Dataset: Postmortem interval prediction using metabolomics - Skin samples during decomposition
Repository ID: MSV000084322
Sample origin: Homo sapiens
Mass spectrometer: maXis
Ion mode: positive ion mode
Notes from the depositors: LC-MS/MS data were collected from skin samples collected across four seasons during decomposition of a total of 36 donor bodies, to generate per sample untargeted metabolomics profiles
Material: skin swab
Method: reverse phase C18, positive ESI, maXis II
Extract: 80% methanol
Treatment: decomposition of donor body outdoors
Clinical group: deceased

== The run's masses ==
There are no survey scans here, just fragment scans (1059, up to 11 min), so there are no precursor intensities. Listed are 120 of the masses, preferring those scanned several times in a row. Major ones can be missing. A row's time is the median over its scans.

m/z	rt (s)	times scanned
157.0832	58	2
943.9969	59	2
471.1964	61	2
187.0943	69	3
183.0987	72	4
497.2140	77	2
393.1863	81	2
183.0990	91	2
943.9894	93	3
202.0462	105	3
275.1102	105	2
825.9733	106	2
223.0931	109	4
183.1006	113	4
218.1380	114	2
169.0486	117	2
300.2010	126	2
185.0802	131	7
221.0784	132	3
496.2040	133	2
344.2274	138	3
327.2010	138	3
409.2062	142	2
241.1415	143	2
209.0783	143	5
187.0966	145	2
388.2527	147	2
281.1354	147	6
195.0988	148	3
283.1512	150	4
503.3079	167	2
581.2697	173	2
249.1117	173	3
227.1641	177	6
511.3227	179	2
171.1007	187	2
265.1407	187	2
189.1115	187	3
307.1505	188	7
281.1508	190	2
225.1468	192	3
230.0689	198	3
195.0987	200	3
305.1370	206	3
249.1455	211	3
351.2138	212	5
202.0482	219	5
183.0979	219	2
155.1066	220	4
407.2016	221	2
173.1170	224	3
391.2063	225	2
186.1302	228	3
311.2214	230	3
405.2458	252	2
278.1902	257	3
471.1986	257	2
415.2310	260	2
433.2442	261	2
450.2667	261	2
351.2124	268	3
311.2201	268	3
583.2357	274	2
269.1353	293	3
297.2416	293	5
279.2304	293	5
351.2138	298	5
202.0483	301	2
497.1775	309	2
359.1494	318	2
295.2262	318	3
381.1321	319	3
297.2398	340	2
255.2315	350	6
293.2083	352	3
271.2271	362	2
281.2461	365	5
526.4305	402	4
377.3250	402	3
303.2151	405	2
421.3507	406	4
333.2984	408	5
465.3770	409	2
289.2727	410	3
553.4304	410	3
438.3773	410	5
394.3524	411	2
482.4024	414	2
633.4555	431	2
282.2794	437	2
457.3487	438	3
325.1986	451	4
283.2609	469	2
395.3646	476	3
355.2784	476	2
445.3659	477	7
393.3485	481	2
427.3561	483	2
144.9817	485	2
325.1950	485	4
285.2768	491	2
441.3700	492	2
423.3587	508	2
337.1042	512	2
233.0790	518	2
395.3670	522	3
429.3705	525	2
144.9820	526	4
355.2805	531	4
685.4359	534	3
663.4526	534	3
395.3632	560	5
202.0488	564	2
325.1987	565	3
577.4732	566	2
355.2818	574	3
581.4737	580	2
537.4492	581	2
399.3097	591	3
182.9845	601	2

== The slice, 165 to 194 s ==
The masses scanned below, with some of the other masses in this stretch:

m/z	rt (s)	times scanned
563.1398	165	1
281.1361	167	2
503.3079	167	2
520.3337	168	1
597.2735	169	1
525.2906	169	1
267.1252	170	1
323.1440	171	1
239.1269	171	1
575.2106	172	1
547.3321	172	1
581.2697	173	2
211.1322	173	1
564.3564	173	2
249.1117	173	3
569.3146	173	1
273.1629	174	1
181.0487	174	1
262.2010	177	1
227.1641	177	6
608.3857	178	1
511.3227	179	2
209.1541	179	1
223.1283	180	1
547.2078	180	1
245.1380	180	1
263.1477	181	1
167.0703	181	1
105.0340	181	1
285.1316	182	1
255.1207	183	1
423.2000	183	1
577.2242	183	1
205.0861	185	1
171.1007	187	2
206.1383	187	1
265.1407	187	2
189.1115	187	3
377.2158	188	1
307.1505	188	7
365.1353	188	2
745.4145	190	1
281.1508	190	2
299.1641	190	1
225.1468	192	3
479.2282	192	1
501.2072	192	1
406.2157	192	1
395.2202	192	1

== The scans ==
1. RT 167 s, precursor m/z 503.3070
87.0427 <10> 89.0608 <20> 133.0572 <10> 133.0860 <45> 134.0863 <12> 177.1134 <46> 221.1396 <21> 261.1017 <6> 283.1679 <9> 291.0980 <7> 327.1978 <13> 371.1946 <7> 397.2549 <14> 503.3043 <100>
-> [M+H]+ of C22H46O12, probably undecaethylene glycol, OCCOCCOCCOCCOCCOCCOCCOCCOCCOCCOCCO. Class: Organooxygen compounds.
Possible structures for C22H46O12 [M+H]+ (probability):
- undecaethylene glycol, OCCOCCOCCOCCOCCOCCOCCOCCOCCOCCOCCO, p=83%
- something else, p=17%
Peaks:
- 503.3043 precursor
- 371.1946 C15H31O10+ loss of C7H16O2
- 221.1396 C10H21O5+ (piece *CCOCCOCCOCCOCCO)
- 177.1134 C8H17O4+ (piece *CCOCCOCCOCCO)
- 133.0860 C6H13O3+ (piece *CCOCCOCCO)
- 89.0608 C4H9O2+ (piece *CCOCCO)
- 87.0427 C4H7O2+

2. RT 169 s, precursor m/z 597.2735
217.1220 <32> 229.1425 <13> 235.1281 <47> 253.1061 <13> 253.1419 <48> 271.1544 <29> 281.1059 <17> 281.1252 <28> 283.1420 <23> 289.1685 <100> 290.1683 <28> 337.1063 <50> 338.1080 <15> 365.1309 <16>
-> Likely formula C26H44O15 ([M+H]+, ion C26H45O15+). This scan alone may not settle the call.
Peaks:
- 365.1309 C11H25O13+
- 283.1420 C11H23O8+
- 281.1252 C11H21O8+
- 271.1544 C14H23O5+
- 253.1419 C14H21O4+
- 253.1061 C13H17O5+
- 229.1425 C12H21O4+
- 217.1220 C14H17O2+

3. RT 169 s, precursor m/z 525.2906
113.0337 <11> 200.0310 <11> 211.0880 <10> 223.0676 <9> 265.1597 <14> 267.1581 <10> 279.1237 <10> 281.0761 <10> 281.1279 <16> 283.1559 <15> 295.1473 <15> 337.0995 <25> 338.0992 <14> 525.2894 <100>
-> Appears at about the same time as scan 1, and the two masses fit one molecule, C22H46O12, as [M+H]+ there and [M+Na]+ here. So this ion is probably C22H46NaO12+.

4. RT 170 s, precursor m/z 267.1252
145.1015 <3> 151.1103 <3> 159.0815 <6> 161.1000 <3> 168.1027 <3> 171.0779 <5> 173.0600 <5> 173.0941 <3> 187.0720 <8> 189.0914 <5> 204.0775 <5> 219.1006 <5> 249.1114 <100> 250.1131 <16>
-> Tentatively fepitrizol, Cn1nc(-c2cccnc2)nc1-c1ccccc1CO (C15H14N4O, [M+H]+). This scan alone may not settle the call.
Possible structures for C15H14N4O [M+H]+ (probability):
- fepitrizol, Cn1nc(-c2cccnc2)nc1-c1ccccc1CO, p=60%
- something else, p=40%
Peaks:
- 249.1114 C15H13N4+ loss of H2O
- 159.0815 C11H11O+ loss of C4H4N4

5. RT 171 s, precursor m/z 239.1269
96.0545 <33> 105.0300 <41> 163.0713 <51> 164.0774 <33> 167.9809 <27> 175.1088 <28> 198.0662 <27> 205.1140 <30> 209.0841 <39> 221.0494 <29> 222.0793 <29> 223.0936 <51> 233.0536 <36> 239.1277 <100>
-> Composition C13H19O4+; not identified further. This scan alone may not settle the call. Much of the strong signal is not assigned to this ion.

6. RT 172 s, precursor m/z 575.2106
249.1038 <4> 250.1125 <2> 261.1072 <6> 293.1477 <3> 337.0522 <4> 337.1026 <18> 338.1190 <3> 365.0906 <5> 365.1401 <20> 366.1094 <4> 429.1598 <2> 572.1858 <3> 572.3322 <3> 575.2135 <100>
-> Best ion formula, uncertain: C27H36NaO12+. This scan alone may not settle the call.
Peaks:
- 575.2135 precursor
- 365.0906 C17H17O9+
- 337.1026 C18H18NaO5+
- 261.1072 C13H18NaO4+

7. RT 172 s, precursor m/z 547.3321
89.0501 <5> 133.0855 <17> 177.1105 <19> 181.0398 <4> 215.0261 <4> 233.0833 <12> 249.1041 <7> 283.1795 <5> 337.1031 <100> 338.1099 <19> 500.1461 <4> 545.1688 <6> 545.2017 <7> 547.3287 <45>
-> Composition C24H51O13+; not identified further. This scan alone may not settle the call. Much of the strong signal is not assigned to this ion.

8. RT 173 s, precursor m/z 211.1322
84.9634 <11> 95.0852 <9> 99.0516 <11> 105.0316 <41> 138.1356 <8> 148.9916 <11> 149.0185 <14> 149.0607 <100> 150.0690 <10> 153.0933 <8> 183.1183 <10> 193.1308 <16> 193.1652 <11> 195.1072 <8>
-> Composition C12H19O3+; not identified further. This scan alone may not settle the call.

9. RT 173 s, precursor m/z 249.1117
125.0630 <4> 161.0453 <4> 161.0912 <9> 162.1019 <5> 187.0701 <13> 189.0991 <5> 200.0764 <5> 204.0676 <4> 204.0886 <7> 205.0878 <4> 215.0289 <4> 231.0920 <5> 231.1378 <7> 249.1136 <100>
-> Best ion formula, uncertain: C14H17O4+. This scan alone may not settle the call.

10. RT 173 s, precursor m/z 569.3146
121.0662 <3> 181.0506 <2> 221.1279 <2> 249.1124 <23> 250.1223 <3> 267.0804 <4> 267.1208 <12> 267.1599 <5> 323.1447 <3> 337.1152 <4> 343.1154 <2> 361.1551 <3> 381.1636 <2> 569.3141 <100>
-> Tentatively dodecaethylene glycol, OCCOCCOCCOCCOCCOCCOCCOCCOCCOCCOCCOCCO (C24H50O13, [M+Na]+). Class: Organooxygen compounds. Another ion of the same compound would help confirm this.
Peaks:
- 569.3141 precursor
- 267.1599 C15H23O4+
- 181.0506 C9H9O4+
- 121.0662 C8H9O+

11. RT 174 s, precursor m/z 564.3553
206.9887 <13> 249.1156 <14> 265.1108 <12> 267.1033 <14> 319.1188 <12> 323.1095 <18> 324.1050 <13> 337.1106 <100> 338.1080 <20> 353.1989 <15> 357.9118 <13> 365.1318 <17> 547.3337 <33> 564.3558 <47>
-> Elutes with scan 10, and together they fit one molecule, C24H50O13, as [M+Na]+ there and [M+NH4]+ here. The ion is then C24H54NO13+.

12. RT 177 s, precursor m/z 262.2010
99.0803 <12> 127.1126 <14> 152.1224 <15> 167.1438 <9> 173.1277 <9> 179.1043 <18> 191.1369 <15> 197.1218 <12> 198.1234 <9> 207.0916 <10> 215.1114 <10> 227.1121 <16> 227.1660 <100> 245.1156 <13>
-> Best ion formula, uncertain: C13H28NO4+.
Peaks:
- 227.1660 C13H23O3+ loss of H2O + NH3
- 167.1438 C11H19O+
- 127.1126 C8H15O+ loss of C5H13NO3
- 99.0803 C6H11O+ loss of C7H17NO3

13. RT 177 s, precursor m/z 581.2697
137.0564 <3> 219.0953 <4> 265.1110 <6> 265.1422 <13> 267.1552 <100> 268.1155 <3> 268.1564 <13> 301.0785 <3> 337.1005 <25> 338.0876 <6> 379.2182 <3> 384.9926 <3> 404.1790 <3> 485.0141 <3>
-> Best ion formula, uncertain: C31H42NaO9+. This scan alone may not settle the call.
Peaks:
- 267.1552 C13H24NaO4+

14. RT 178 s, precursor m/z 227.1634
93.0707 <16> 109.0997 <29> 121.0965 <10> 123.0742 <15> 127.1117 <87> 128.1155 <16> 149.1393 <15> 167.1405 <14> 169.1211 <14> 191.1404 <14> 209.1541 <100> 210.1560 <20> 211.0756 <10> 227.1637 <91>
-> Likely formula C13H22O3 ([M+H]+, ion C13H23O3+). This scan alone may not settle the call.
Peaks:
- 227.1637 precursor
- 209.1541 C13H21O2+ loss of H2O
- 169.1211 C10H17O2+ loss of C3H6O
- 127.1117 C8H15O+ loss of C5H8O2
- 109.0997 C8H13+ loss of C5H10O3
- 93.0707 C7H9+ loss of C6H14O3

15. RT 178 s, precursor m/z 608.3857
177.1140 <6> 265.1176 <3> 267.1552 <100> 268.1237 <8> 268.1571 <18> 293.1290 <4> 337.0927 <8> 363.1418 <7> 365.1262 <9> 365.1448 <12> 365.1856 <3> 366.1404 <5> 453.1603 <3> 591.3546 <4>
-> Best ion formula, uncertain: C26H58NO14+. This scan alone may not settle the call. Much of the strong signal is not assigned to this ion.

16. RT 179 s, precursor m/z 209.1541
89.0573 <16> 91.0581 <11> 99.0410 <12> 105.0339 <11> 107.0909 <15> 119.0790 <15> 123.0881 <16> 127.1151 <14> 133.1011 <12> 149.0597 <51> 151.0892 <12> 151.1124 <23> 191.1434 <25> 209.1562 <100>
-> Best ion formula, uncertain: C13H21O2+. Much of the strong signal is not assigned to this ion.

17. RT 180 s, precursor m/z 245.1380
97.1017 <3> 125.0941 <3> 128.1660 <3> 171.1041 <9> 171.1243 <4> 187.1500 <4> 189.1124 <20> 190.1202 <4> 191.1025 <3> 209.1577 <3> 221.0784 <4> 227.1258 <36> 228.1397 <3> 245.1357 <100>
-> Best ion formula, uncertain: C12H21O5+.
Peaks:
- 245.1357 precursor
- 227.1258 C12H19O4+ loss of H2O
- 189.1124 C9H17O4+ loss of C3H4O
- 97.1017 C7H13+ loss of C5H8O5

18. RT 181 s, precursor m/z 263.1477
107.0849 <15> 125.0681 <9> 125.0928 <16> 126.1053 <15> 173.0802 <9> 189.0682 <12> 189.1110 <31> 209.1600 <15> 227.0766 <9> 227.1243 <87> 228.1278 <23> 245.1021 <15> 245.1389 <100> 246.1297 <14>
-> Likely formula C12H22O6 ([M+H]+, ion C12H23O6+).

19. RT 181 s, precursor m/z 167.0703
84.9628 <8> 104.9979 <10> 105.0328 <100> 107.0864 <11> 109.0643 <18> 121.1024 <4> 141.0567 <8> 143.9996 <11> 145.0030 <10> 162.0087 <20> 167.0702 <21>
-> Best ion formula, uncertain: C9H11O3+.
Possible structures for C9H10O3 [M+H]+ (probability):
- 2-Hydroxyethyl benzoate, O=C(OCCO)c1ccccc1, p=10%
- something else, p=90%
Peaks:
- 167.0702 precursor
- 109.0643 C7H9O+ loss of C2H2O2
- 105.0328 C7H5O+ loss of C2H6O2

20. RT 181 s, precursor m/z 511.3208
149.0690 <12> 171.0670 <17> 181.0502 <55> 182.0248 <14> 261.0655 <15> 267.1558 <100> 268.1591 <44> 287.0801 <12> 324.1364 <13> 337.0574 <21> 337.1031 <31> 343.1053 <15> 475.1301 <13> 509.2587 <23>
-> Composition C26H48NaO8+; not identified further. This scan alone may not settle the call.

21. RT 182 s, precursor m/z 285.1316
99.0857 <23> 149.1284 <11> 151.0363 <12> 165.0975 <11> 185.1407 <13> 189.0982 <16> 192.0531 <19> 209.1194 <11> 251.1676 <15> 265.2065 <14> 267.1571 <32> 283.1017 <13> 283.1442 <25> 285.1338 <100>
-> Comes out with scan 18, and the two masses fit one molecule, C12H22O6, as [M+H]+ there and [M+Na]+ here. So this ion is probably C12H22NaO6+.

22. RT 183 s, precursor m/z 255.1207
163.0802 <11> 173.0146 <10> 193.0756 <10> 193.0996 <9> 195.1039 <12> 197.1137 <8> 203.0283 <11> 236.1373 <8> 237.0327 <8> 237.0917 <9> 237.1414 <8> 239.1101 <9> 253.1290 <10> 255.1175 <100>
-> Composition C11H20NaO5+; not identified further. Another ion of the same compound would help confirm this.

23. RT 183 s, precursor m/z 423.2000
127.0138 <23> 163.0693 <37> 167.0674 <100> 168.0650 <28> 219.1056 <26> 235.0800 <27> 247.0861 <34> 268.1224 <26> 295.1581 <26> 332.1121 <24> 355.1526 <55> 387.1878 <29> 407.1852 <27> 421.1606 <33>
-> Best ion formula, uncertain: C22H31O8+. This scan alone may not settle the call. Much of the strong signal is not assigned to this ion.

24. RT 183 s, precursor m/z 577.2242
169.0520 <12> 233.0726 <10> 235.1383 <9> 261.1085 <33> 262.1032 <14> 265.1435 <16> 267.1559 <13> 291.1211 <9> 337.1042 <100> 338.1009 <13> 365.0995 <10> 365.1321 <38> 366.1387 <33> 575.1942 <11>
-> Likely formula C27H38O12 ([M+Na]+, ion C27H38NaO12+). Another ion of the same compound would help confirm this.
Peaks:
- 365.1321 C20H22NaO5+
- 337.1042 C18H18NaO5+
- 267.1559 C13H24NaO4+
- 261.1085 C13H18NaO4+

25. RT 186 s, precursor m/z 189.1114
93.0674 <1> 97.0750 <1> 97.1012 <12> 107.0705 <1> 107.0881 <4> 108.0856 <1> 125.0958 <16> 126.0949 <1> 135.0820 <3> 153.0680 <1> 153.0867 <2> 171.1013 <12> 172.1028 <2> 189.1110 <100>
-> Putatively Azelaic acid (C9H16O4, [M+H]+): O=C(O)CCCCCCCC(=O)O In shorthand, FA 9:1;O2. Belongs to Fatty Acyls.
Peaks:
- 189.1110 precursor
- 171.1013 C9H15O3+ loss of H2O
- 135.0820 C9H11O+ loss of 3 H2O
- 125.0958 C8H13O+ loss of CH2O2 + H2O
- 97.1012 C7H13+ loss of C2H4O4

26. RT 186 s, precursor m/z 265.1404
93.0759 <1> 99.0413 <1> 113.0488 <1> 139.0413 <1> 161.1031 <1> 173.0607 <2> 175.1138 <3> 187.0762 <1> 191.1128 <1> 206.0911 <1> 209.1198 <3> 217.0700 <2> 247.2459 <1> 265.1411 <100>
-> Best ion formula, uncertain: C15H21O4+. This scan alone may not settle the call.

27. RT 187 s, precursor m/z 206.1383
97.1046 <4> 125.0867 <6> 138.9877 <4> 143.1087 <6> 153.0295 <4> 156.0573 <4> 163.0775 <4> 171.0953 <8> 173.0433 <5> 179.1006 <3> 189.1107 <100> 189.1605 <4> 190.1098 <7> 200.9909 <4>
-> Comes out with scan 25, and together they fit one molecule, C9H16O4, as [M+H]+ there and [M+NH4]+ here. [M+NH4]+ of C9H16O4, probably Azelaic acid, O=C(O)CCCCCCCC(=O)O. Class: Fatty Acyls. This scan alone may not settle the call.
Possible structures for C9H16O4 [M+NH4]+ (probability):
- Azelaic acid, O=C(O)CCCCCCCC(=O)O, p=79%
- something else, p=21%
Peaks:
- 189.1107 C9H17O4+ loss of NH3

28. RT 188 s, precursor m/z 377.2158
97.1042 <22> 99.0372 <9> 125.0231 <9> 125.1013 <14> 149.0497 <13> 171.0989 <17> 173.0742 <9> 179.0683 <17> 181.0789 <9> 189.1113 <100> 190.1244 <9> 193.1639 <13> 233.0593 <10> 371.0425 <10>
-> Elutes with scan 25, and the two masses fit one molecule, C9H16O4, as [M+H]+ there and [2M+H]+ here. That would make the ion C18H33O8+.

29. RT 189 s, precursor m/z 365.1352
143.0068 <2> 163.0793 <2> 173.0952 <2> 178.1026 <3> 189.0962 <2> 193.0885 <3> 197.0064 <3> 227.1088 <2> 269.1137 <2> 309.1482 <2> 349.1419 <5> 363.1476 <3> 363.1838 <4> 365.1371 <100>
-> Best ion formula, uncertain: C20H22NaO5+. Another ion of the same compound would help confirm this.

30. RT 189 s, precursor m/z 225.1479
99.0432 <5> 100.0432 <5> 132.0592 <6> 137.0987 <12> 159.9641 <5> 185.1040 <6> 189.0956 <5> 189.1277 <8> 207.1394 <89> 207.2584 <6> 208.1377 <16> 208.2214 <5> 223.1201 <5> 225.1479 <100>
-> Likely formula C13H20O3 ([M+H]+, ion C13H21O3+).
Peaks:
- 225.1479 precursor
- 207.1394 C13H19O2+ loss of H2O
- 189.1277 C13H17O+ loss of 2 H2O
- 99.0432 C5H7O2+ loss of C8H14O

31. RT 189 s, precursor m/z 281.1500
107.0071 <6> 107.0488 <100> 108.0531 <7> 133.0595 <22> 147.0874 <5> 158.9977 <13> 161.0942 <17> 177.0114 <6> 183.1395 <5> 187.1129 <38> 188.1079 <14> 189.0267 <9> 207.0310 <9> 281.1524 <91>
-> Best ion formula, uncertain: C19H21O2+. This scan alone may not settle the call.
Peaks:
- 281.1524 precursor
- 187.1129 C13H15O+ loss of C6H6O
- 107.0488 C7H7O+ loss of C12H14O

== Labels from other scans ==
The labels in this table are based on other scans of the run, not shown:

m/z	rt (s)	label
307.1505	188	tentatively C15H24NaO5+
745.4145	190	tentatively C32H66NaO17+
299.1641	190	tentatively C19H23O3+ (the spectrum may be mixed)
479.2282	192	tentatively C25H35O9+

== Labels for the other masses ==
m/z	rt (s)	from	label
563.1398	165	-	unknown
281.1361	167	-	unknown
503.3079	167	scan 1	likely undecaethylene glycol, C22H46O12 [M+H]+, usually a lab contaminant
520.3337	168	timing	probably [M+NH4]+ of the molecule that gives 503.3079 (likely undecaethylene glycol), usually a lab contaminant
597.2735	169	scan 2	probably C26H44O15 [M+H]+
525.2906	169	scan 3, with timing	probably [M+Na]+ of the molecule that gives 503.3079 (likely undecaethylene glycol), usually a lab contaminant
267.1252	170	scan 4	tentatively fepitrizol, C15H14N4O [M+H]+
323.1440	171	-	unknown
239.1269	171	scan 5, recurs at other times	probably C13H19O4+ (the spectrum may be mixed) (perhaps background, or a peak's tail)
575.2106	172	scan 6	tentatively C27H36NaO12+
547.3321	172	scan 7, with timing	probably [M+H]+ of the molecule that gives 569.3146 (tentatively dodecaethylene glycol), usually a lab contaminant
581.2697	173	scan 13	tentatively C31H42NaO9+
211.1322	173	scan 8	probably C12H19O3+
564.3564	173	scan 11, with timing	probably [M+NH4]+ of the molecule that gives 569.3146 (tentatively dodecaethylene glycol), usually a lab contaminant
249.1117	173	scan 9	tentatively C14H17O4+
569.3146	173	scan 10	tentatively dodecaethylene glycol, C24H50O13 [M+Na]+, usually a lab contaminant
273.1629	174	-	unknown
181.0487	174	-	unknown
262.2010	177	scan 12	tentatively C13H28NO4+
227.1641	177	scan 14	probably C13H22O3 [M+H]+
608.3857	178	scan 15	tentatively C26H58NO14+ (the spectrum may be mixed)
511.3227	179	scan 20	probably C26H48NaO8+
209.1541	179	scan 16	tentatively C13H21O2+ (the spectrum may be mixed)
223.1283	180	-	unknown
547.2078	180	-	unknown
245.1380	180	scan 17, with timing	probably [M+H-H2O]+ of the molecule that gives 263.1477 (C12H22O6)
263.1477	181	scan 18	probably C12H22O6 [M+H]+
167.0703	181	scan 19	tentatively C9H11O3+
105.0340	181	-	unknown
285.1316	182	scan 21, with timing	probably [M+Na]+ of the molecule that gives 263.1477 (C12H22O6)
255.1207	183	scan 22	probably C11H20NaO5+
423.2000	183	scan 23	tentatively C22H31O8+ (the spectrum may be mixed)
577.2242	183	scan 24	probably C27H38O12 [M+Na]+
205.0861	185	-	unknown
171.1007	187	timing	probably [M+H-H2O]+ of the molecule that gives 189.1115 (putatively Azelaic acid)
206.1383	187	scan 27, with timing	probably [M+NH4]+ of the molecule that gives 189.1115 (putatively Azelaic acid)
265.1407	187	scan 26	tentatively C15H21O4+
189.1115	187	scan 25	putatively Azelaic acid, C9H16O4 [M+H]+
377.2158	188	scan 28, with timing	probably [2M+H]+ of the molecule that gives 189.1115 (putatively Azelaic acid)
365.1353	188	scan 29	tentatively C20H22NaO5+
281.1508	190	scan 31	tentatively C19H21O2+
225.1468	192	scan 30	probably C13H20O3 [M+H]+
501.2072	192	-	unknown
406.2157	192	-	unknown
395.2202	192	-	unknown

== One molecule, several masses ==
- At 167 s, 3 masses probably come from one molecule, likely undecaethylene glycol (C22H46O12), usually a lab contaminant: 503.3079 [M+H]+, 525.2906 [M+Na]+ and 520.3337 [M+NH4]+.
- At 173 s, 3 masses probably come from one molecule, tentatively dodecaethylene glycol (C24H50O13), usually a lab contaminant: 569.3146 [M+Na]+, 547.3321 [M+H]+ and 564.3564 [M+NH4]+.
- At 181 s, 3 masses probably come from one molecule, C12H22O6: 263.1477 [M+H]+, 285.1316 [M+Na]+ and 245.1380 [M+H-H2O]+.
- At 187 s, 4 masses probably come from one molecule, putatively Azelaic acid (C9H16O4): 189.1115 [M+H]+, 206.1383 [M+NH4]+, 171.1007 [M+H-H2O]+ and 377.2158 [2M+H]+.